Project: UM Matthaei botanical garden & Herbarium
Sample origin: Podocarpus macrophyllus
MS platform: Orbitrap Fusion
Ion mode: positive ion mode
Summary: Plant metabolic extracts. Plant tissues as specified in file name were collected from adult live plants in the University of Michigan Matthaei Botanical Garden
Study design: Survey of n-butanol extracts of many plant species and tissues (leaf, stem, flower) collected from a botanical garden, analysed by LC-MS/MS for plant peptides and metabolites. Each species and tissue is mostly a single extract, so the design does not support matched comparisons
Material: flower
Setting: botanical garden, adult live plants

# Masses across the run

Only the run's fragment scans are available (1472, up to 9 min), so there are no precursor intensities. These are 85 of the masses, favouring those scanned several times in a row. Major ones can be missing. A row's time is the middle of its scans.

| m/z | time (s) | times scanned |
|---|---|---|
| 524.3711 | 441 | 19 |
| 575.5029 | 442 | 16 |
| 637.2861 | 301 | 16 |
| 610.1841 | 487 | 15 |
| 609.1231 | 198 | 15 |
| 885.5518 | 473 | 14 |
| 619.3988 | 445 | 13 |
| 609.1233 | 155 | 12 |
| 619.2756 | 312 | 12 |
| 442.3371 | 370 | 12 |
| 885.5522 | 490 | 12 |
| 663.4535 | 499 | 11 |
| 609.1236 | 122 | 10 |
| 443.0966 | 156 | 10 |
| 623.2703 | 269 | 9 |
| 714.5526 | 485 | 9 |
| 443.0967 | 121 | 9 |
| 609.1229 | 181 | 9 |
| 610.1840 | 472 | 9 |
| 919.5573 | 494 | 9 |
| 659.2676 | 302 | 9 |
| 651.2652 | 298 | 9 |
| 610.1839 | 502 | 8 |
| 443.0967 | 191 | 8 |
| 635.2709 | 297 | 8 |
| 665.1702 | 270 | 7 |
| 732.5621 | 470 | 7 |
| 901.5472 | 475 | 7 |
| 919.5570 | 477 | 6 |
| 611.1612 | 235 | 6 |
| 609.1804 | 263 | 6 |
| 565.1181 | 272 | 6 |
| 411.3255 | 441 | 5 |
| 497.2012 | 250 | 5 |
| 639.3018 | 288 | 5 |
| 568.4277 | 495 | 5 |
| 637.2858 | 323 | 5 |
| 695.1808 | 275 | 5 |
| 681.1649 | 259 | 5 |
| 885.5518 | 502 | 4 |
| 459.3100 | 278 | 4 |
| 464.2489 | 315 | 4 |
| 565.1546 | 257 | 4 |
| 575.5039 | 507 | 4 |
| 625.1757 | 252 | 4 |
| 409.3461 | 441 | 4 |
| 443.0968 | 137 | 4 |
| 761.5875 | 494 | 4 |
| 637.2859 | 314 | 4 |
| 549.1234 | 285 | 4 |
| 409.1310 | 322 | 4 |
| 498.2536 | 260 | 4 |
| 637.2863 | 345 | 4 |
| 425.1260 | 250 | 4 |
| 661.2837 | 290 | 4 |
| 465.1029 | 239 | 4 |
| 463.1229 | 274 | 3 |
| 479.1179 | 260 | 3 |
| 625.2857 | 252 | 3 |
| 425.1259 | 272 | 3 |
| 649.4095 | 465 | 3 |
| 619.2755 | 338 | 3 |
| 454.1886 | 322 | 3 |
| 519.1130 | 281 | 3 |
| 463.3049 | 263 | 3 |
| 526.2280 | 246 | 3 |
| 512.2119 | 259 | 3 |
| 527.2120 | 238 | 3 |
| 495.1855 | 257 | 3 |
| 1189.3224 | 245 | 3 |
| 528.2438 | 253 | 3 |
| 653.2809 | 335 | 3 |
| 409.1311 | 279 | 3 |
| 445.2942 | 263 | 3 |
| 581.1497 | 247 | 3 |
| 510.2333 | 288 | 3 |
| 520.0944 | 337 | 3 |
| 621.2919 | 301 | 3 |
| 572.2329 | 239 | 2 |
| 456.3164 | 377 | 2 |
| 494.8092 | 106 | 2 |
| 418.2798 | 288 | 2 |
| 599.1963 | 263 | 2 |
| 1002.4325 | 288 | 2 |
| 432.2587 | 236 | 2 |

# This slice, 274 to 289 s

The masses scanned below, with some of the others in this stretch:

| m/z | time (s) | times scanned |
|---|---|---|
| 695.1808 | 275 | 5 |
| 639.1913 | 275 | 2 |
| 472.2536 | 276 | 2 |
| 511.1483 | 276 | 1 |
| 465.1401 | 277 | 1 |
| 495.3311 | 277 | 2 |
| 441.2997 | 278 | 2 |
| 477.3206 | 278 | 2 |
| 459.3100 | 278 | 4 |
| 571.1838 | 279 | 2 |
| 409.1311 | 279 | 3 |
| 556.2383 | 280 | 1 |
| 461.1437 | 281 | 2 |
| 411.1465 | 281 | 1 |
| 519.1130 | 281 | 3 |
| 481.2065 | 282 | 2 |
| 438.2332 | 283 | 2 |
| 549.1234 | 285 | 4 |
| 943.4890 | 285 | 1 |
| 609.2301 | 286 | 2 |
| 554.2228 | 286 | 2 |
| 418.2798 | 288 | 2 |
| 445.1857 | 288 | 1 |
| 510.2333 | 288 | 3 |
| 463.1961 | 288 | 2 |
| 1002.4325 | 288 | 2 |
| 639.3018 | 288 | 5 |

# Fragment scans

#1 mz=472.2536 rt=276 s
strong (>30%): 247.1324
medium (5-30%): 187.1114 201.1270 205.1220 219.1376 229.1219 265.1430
Likely formula C23H34O9 ([M+NH4]+, ion C23H38NO9+). Likely class: Prenol lipids.
Peak formulas, by exact mass:
265.1430 C15H21O4+
247.1324 C15H19O3+
229.1219 C15H17O2+
219.1376 C14H19O2+
205.1220 C13H17O2+
201.1270 C14H17O+
187.1114 C13H15O+

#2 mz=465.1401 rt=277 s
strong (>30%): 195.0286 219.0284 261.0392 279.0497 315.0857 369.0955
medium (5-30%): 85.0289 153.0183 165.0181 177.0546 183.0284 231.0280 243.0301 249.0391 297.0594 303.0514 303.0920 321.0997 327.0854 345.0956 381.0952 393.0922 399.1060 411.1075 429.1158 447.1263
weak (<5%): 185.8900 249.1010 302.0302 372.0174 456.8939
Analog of 2-(3,4-dihydroxyphenyl)-5,7-dihydroxy-6-[3,4,5-trihydroxy-6-(hydroxymethyl)oxan-2-yl]-2,3-dihydrochromen-4-one (O=C1CC(c2ccc(O)c(O)c2)Oc2cc(O)c(C3OC(CO)C(O)C(O)C3O)c(O)c21); mass difference +14.0157, +CH2. Ion C22H25O11+, neutral C22H24O11. The link is tentative.
Peak formulas, by exact mass:
411.1075 C22H19O8+ loss of 3 H2O
327.0854 C18H15O6+
315.0857 C17H15O6+
279.0497 C13H11O7+
261.0392 C13H9O6+
249.0391 C12H9O6+
231.0280 C12H7O5+
219.0284 C11H7O5+
195.0286 C9H7O5+
183.0284 C8H7O5+
177.0546 C10H9O3+
165.0181 C8H5O4+
153.0183 C7H5O4+
85.0289 C4H5O2+

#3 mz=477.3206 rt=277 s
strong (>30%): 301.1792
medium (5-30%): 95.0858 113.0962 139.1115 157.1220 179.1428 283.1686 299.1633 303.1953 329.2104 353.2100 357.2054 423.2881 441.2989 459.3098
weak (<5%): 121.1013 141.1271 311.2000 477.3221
[M+H-H2O]+ of Makisteron-A (C28H46O7); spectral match. CC(CC(O)C(C)(O)C1CCC2(O)C3=CC(=O)C4CC(O)C(O)CC4(C)C3CCC12C)C(C)(C)O. Class: Steroids and steroid derivatives.
Peak formulas, by exact mass:
477.3221 C28H45O6+ (precursor)
441.2989 C28H41O4+ loss of 2 H2O
423.2881 C28H39O3+ loss of 3 H2O
329.2104 C21H29O3+
303.1953 C19H27O3+
301.1792 C19H25O3+
157.1220 C9H17O2+
141.1271 C9H17O+
139.1115 C9H15O+
121.1013 C9H13+
113.0962 C7H13O+
95.0858 C7H11+

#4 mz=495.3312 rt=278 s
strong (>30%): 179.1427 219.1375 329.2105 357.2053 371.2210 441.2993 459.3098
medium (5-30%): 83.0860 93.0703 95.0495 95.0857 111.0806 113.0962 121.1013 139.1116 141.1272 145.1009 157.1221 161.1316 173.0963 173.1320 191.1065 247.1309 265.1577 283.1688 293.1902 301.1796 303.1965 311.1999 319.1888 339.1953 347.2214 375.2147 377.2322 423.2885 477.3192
Appears at about the same time as scan 3, and together they fit one molecule, C28H46O7, as [M+H-H2O]+ there and [M+H]+ here. Going by this scan only: [M+H]+ of C28H46O7; best candidate, uncertain: CC(CC(O)C(C)(O)C1CCC2(O)C3=C(CCC12C)C1(C)CC(O)C(O)CC1C(=O)C3)C(C)(C)O. Likely class: Steroids and steroid derivatives.
Peak formulas, by exact mass:
459.3098 C28H43O5+ loss of 2 H2O
441.2993 C28H41O4+ loss of 3 H2O
423.2885 C28H39O3+
377.2322 C22H33O5+
347.2214 C21H31O4+
265.1577 C19H21O+
219.1375 C14H19O2+
191.1065 C12H15O2+
179.1427 C12H19O+
173.1320 C13H17+
173.0963 C12H13O+
161.1316 C12H17+
157.1221 C9H17O2+
145.1009 C11H13+
141.1272 C9H17O+
139.1116 C9H15O+
121.1013 C9H13+
113.0962 C7H13O+
111.0806 C7H11O+
95.0857 C7H11+
95.0495 C6H7O+
93.0703 C7H9+
83.0860 C6H11+
Possible structures for C28H46O7 [M+H]+ (probability):
0.57 CC(CC(O)C(C)(O)C1CCC2(O)C3=C(CCC12C)C1(C)CC(O)C(O)CC1C(=O)C3)C(C)(C)O
0.20 Panuosterone, CC(C)C(C)(O)CC(O)C(C)(O)C1CCC2(O)C3=CC(=O)C4CC(O)C(O)CC4(C)C3CCC12C
0.09 makisterone B, CC(CO)C(C)CC(O)C(C)(O)C1CCC2(O)C3=CC(=O)C4CC(O)C(O)CC4(C)C3CCC12C
0.04 CC(CO)CC(C)C(O)C(C)(O)C1CCC2(O)C3=CC(=O)C4CC(O)C(O)CC4(C)C3CCC12C
0.10 none of these

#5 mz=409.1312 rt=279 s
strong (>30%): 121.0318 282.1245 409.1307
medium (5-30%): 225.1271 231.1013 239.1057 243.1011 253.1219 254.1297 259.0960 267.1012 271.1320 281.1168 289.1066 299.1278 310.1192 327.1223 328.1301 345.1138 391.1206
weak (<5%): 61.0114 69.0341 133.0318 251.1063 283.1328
Likely formula C20H24O7S ([M+H]+, ion C20H25O7S+). Likely class: Naphthopyrans.
Peak formulas, by exact mass:
409.1307 C20H25O7S+ (precursor)
391.1206 C20H23O6S+ loss of H2O
328.1301 C19H20O5+•
327.1223 C19H19O5+
310.1192 C19H18O4+•
299.1278 C18H19O4+
289.1066 C16H17O5+
283.1328 C18H19O3+
282.1245 C18H18O3+•
281.1168 C18H17O3+
271.1320 C17H19O3+
267.1012 C17H15O3+
259.0960 C15H15O4+
254.1297 C17H18O2+•
253.1219 C17H17O2+
251.1063 C17H15O2+
243.1011 C15H15O3+
239.1057 C16H15O2+
231.1013 C14H15O3+
225.1271 C16H17O+
133.0318 C5H9O2S+
121.0318 C4H9O2S+
69.0341 C4H5O+
61.0114 C2H5S+
Possible structures for C20H24O7S [M+H]+ (probability):
0.12 SR-Podolactone D, C[S+]([O-])CC(C)(O)C1OC(=O)C=C2C3(C)CC=CC4(C)C(=O)OC(C43)C3OC231
0.88 none of these

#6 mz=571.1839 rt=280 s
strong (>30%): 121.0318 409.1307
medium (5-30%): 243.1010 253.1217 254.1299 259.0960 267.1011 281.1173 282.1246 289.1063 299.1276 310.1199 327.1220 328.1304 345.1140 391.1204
Precursor loses C6H10O5 to 409.1307. Ranked ion formulas (unconfirmed): C26H35O12S+ 0.35. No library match.

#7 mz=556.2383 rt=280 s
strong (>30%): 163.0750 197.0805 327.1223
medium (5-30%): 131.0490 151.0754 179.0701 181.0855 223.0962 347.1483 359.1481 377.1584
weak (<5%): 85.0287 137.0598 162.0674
Likely formula C26H34O12 ([M+NH4]+, ion C26H38NO12+). Likely class: Lignan glycosides.
Peak formulas, by exact mass:
377.1584 C20H25O7+
359.1481 C20H23O6+
347.1483 C19H23O6+
223.0962 C12H15O4+
197.0805 C10H13O4+
181.0855 C10H13O3+
179.0701 C10H11O3+
163.0750 C10H11O2+
151.0754 C9H11O2+
137.0598 C8H9O2+
131.0490 C9H7O+
85.0287 C4H5O2+

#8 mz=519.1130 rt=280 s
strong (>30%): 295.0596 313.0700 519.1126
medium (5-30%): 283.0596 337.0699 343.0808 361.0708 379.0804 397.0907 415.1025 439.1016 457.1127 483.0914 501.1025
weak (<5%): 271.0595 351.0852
The ion is C24H23O13+.
Peak formulas, by exact mass:
519.1126 C24H23O13+ (precursor)
501.1025 C24H21O12+ loss of H2O
483.0914 C24H19O11+ loss of 2 H2O
457.1127 C23H21O10+ loss of CH2O3
439.1016 C23H19O9+ loss of CH4O4
415.1025 C21H19O9+
397.0907 C21H17O8+
379.0804 C21H15O7+
361.0708 C21H13O6+
351.0852 C20H15O6+
343.0808 C18H15O7+
337.0699 C19H13O6+
313.0700 C17H13O6+
295.0596 C17H11O5+
283.0596 C16H11O5+
271.0595 C15H11O5+

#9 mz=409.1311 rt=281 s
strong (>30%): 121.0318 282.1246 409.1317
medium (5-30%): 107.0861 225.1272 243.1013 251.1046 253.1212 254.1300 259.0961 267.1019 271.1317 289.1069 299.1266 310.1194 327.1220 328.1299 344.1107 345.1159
Likely formula C20H24O7S ([M+H]+, ion C20H25O7S+). Likely class: Naphthopyrans.
Peak formulas, by exact mass:
409.1317 C20H25O7S+ (precursor)
345.1159 C19H21O4S+ loss of CH2O2 + H2O
328.1299 C19H20O5+•
327.1220 C19H19O5+
310.1194 C19H18O4+•
289.1069 C16H17O5+
282.1246 C18H18O3+•
267.1019 C17H15O3+
259.0961 C15H15O4+
254.1300 C17H18O2+•
243.1013 C15H15O3+
225.1272 C16H17O+
121.0318 C4H9O2S+
107.0861 C8H11+
Possible structures for C20H24O7S [M+H]+ (probability):
0.12 SR-Podolactone D, C[S+]([O-])CC(C)(O)C1OC(=O)C=C2C3(C)CC=CC4(C)C(=O)OC(C43)C3OC231
0.88 none of these

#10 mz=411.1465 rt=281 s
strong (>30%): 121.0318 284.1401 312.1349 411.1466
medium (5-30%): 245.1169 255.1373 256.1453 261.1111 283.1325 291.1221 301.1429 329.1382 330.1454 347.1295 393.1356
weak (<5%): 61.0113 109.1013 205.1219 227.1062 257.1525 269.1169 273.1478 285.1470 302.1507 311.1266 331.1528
[M+H]+ of C20H26O7S; a weak lead is C[S+]([O-])CC(C)(O)C1OC(=O)C=C2C3(C)CCCC4(C)C(=O)OC(C43)C3OC231 or something close to it.
Peak formulas, by exact mass:
411.1466 C20H27O7S+ (precursor)
393.1356 C20H25O6S+ loss of H2O
330.1454 C19H22O5+•
329.1382 C19H21O5+
312.1349 C19H20O4+•
301.1429 C18H21O4+
291.1221 C16H19O5+
284.1401 C18H20O3+•
283.1325 C18H19O3+
273.1478 C17H21O3+
269.1169 C17H17O3+
261.1111 C15H17O4+
256.1453 C17H20O2+•
255.1373 C17H19O2+
245.1169 C15H17O3+
227.1062 C15H15O2+
205.1219 C13H17O2+
121.0318 C4H9O2S+
109.1013 C8H13+
61.0113 C2H5S+
Possible structures for C20H26O7S [M+H]+ (probability):
0.29 C[S+]([O-])CC(C)(O)C1OC(=O)C=C2C3(C)CCCC4(C)C(=O)OC(C43)C3OC231
0.71 none of these

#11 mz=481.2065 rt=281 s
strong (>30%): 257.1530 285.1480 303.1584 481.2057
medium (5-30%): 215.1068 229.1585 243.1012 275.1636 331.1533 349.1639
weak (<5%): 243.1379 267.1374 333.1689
Likely formula C24H32O10 ([M+H]+, ion C24H33O10+).
Peak formulas, by exact mass:
481.2057 C24H33O10+ (precursor)
349.1639 C19H25O6+
333.1689 C19H25O5+
331.1533 C19H23O5+
303.1584 C18H23O4+
285.1480 C18H21O3+
275.1636 C17H23O3+
267.1374 C18H19O2+
257.1530 C17H21O2+
243.1379 C16H19O2+
243.1012 C15H15O3+
229.1585 C16H21O+
215.1068 C14H15O2+
Possible structures for C24H32O10 [M+H]+ (probability):
0.11 CC(C)c1oc(=O)cc2c1C(OC1OCC(O)C(O)C1O)C1OC(=O)C3(C)CCC(O)C2(C)C13 (in silico)
0.89 none of these

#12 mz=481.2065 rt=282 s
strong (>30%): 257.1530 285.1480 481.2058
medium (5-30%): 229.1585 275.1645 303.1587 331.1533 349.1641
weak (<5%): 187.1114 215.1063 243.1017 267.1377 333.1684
Likely formula C24H32O10 ([M+H]+, ion C24H33O10+).
Peak formulas, by exact mass:
481.2058 C24H33O10+ (precursor)
349.1641 C19H25O6+
331.1533 C19H23O5+
303.1587 C18H23O4+
285.1480 C18H21O3+
275.1645 C17H23O3+
267.1377 C18H19O2+
257.1530 C17H21O2+
243.1017 C15H15O3+
229.1585 C16H21O+
215.1063 C14H15O2+
187.1114 C13H15O+
Possible structures for C24H32O10 [M+H]+ (probability):
0.11 CC(C)c1oc(=O)cc2c1C(OC1OCC(O)C(O)C1O)C1OC(=O)C3(C)CCC(O)C2(C)C13 (in silico)
0.89 none of these

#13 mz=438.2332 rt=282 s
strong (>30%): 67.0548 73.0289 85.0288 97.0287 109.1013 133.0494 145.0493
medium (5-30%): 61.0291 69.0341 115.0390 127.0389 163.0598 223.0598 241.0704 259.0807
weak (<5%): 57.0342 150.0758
Likely formula C19H32O10 ([M+NH4]+, ion C19H36NO10+). Likely class: Fatty Acyls.
Peak formulas, by exact mass:
223.0598 C11H11O5+
163.0598 C6H11O5+
150.0758 C5H12NO4+
145.0493 C6H9O4+
133.0494 C5H9O4+
127.0389 C6H7O3+
115.0390 C5H7O3+
109.1013 C8H13+
97.0287 C5H5O2+
85.0288 C4H5O2+
73.0289 C3H5O2+
69.0341 C4H5O+
67.0548 C5H7+
61.0291 C2H5O2+
57.0342 C3H5O+
Possible structures for C19H32O10 [M+NH4]+ (probability):
0.13 C=CC(CCC=CC)OC1OC(COC2OCC(O)C(O)C2O)C(O)C(O)C1O (in silico)
0.87 none of these

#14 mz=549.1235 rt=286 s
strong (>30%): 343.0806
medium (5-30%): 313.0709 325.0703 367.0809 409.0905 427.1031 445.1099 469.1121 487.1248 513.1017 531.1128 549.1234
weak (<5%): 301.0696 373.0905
Likely formula C25H24O14 ([M+H]+, ion C25H25O14+). Likely class: Flavonoids.
Peak formulas, by exact mass:
549.1234 C25H25O14+ (precursor)
531.1128 C25H23O13+ loss of H2O
513.1017 C25H21O12+ loss of 2 H2O
487.1248 C24H23O11+ loss of CH2O3
469.1121 C24H21O10+ loss of CH4O4
427.1031 C22H19O9+
409.0905 C22H17O8+
367.0809 C20H15O7+
343.0806 C18H15O7+
325.0703 C18H13O6+
313.0709 C17H13O6+
301.0696 C16H13O6+

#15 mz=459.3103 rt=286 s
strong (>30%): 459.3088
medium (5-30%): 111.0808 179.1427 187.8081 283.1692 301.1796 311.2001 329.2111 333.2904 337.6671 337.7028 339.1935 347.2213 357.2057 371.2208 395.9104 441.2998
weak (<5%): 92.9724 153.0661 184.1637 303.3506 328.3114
Comes out with scan 3, and the two masses fit one molecule, C28H46O7, as [M+H-H2O]+ there and [M+H-2H2O]+ here. That would make the ion C28H43O5+.
Peak formulas, by exact mass:
459.3088 C28H43O5+ (precursor)
441.2998 C28H41O4+ loss of H2O
371.2208 C23H31O4+ loss of C5H12O
357.2057 C22H29O4+
347.2213 C21H31O4+
329.2111 C21H29O3+
328.3114 C24H40+•
311.2001 C21H27O2+
301.1796 C19H25O3+
283.1692 C19H23O2+
179.1427 C12H19O+
111.0808 C7H11O+

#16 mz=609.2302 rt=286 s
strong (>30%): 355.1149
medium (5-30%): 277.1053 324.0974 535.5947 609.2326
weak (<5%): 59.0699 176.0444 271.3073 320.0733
Likely formula C31H38O11 ([M+Na]+, ion C31H38NaO11+).
Peak formulas, by exact mass:
609.2326 C31H38NaO11+ (precursor)
355.1149 C18H20NaO6+
324.0974 C17H17NaO5+•
277.1053 C13H18NaO5+

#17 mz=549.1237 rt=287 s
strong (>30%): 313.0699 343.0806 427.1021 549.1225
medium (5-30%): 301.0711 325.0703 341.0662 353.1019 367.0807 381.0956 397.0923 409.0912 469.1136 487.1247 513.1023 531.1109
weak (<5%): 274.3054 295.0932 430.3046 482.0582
Likely formula C25H24O14 ([M+H]+, ion C25H25O14+). Likely class: Flavonoids.
Peak formulas, by exact mass:
549.1225 C25H25O14+ (precursor)
513.1023 C25H21O12+ loss of 2 H2O
487.1247 C24H23O11+ loss of CH2O3
469.1136 C24H21O10+ loss of CH4O4
427.1021 C22H19O9+
409.0912 C22H17O8+
397.0923 C21H17O8+
381.0956 C21H17O7+
367.0807 C20H15O7+
353.1019 C20H17O6+
343.0806 C18H15O7+
341.0662 C18H13O7+
325.0703 C18H13O6+
313.0699 C17H13O6+
301.0711 C16H13O6+

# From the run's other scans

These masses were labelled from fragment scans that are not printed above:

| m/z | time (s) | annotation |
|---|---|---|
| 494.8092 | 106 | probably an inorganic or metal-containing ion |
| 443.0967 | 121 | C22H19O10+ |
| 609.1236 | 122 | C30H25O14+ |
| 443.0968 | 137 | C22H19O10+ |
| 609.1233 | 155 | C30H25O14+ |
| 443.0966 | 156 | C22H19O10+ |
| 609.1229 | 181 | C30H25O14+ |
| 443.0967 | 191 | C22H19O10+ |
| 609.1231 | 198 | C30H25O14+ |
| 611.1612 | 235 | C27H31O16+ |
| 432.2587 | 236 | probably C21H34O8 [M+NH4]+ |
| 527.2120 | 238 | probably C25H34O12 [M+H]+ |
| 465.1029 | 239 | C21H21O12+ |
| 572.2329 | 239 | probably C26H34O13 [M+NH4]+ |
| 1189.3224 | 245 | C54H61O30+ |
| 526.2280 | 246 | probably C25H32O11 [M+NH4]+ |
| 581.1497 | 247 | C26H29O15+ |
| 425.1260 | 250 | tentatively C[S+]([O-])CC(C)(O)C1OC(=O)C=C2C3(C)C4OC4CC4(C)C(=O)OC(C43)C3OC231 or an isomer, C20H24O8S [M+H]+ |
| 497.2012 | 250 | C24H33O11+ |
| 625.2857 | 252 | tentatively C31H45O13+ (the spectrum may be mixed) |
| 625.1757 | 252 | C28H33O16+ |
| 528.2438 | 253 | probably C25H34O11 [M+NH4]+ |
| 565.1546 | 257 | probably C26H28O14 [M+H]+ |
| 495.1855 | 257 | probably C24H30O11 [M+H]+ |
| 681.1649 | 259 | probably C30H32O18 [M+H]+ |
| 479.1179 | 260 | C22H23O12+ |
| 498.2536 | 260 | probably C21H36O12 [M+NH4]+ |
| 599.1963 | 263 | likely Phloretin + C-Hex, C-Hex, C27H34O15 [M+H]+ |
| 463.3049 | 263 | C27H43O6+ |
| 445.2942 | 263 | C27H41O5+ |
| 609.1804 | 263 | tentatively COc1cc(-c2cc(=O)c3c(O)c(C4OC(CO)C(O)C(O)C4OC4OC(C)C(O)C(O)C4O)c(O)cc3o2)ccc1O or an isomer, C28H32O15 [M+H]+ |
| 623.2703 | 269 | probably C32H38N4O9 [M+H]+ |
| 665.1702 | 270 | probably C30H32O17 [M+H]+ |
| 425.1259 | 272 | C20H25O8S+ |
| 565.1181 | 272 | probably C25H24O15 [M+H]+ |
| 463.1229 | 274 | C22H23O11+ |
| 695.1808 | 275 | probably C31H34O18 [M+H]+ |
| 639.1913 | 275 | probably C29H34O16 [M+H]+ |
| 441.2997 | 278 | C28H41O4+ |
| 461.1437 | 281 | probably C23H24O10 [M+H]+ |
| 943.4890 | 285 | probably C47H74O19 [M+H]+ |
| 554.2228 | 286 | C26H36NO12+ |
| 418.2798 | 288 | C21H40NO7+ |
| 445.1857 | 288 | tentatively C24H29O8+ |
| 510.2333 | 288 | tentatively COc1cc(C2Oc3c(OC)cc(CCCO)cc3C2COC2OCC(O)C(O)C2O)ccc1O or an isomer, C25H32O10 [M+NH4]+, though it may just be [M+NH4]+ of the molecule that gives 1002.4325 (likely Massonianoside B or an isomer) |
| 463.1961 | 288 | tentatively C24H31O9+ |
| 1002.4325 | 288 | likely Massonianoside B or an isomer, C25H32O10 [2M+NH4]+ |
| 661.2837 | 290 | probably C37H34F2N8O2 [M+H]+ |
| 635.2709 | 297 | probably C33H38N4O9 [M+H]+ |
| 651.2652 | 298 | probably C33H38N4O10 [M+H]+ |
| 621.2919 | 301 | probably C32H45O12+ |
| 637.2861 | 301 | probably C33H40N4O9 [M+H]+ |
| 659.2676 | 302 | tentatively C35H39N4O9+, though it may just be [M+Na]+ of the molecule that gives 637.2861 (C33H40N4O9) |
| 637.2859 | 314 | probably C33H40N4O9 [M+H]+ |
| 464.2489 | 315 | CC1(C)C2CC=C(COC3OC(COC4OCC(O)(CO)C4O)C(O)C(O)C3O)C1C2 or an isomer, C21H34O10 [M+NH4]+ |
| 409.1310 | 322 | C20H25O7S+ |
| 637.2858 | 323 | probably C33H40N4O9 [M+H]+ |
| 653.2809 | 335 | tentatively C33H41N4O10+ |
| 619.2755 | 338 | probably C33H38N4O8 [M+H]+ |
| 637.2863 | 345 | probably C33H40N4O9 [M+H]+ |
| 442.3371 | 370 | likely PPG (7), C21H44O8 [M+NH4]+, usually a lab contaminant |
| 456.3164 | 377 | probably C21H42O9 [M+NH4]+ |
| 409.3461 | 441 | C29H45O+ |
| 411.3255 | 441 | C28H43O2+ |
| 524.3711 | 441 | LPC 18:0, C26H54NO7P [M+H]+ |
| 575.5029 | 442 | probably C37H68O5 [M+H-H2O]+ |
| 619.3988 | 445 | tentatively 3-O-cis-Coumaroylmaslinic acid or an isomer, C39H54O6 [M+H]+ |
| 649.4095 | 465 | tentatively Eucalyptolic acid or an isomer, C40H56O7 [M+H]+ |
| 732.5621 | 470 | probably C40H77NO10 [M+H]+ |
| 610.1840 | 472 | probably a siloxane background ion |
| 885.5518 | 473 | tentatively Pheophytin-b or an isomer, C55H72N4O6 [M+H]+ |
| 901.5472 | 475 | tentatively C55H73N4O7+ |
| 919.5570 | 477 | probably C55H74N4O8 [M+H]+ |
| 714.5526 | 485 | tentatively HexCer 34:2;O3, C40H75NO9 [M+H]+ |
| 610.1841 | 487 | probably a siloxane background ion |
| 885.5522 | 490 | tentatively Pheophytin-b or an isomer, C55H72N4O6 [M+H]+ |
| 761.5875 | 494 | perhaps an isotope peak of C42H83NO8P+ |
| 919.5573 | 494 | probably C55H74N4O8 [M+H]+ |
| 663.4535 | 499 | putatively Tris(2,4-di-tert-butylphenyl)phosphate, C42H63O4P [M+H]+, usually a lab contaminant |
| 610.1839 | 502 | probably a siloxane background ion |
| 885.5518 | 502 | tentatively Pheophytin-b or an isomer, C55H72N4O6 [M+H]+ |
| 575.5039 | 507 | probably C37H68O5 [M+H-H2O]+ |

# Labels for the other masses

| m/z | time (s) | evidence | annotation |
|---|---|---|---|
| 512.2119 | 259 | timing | probably [M+NH4]+ of the molecule that gives 495.1855 (C24H30O11) |
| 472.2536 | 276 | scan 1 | probably C23H34O9 [M+NH4]+ |
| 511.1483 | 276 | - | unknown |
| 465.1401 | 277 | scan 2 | C22H25O11+ |
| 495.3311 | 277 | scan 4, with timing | tentatively CC(CC(O)C(C)(O)C1CCC2(O)C3=C(CCC12C)C1(C)CC(O)C(O)CC1C(=O)C3)C(C)(C)O, C28H46O7 [M+H]+, though it may just be [M+H]+ of the molecule that gives 477.3206 (putatively Makisteron-A) |
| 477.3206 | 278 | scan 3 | putatively Makisteron-A, C28H46O7 [M+H-H2O]+ |
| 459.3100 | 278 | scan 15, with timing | probably [M+H-2H2O]+ of the molecule that gives 477.3206 (putatively Makisteron-A) |
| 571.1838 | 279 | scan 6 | unknown |
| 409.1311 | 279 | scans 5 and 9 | probably C20H24O7S [M+H]+ |
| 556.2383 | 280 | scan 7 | probably C26H34O12 [M+NH4]+ |
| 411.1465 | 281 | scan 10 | tentatively C[S+]([O-])CC(C)(O)C1OC(=O)C=C2C3(C)CCCC4(C)C(=O)OC(C43)C3OC231 or an isomer, C20H26O7S [M+H]+ |
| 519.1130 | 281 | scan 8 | C24H23O13+ |
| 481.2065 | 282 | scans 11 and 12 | probably C24H32O10 [M+H]+ |
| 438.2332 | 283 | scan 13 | probably C19H32O10 [M+NH4]+ |
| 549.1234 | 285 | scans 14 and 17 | probably C25H24O14 [M+H]+ |
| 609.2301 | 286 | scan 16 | probably C31H38O11 [M+Na]+ |
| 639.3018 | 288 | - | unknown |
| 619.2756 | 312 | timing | probably [M+H-H2O]+ of the molecule that gives 637.2859 (C33H40N4O9) |
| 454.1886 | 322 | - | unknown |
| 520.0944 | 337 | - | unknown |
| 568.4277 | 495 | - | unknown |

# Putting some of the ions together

- At 257 s, 2 masses probably come from one molecule, C24H30O11: 495.1855 [M+H]+ and 512.2119 [M+NH4]+.
- At 278 s, 2 masses probably come from one molecule, putatively Makisteron-A (C28H46O7): 477.3206 [M+H-H2O]+ and 459.3100 [M+H-2H2O]+.
- At 314 s, 2 masses probably come from one molecule, C33H40N4O9: 637.2859 [M+H]+ and 619.2756 [M+H-H2O]+.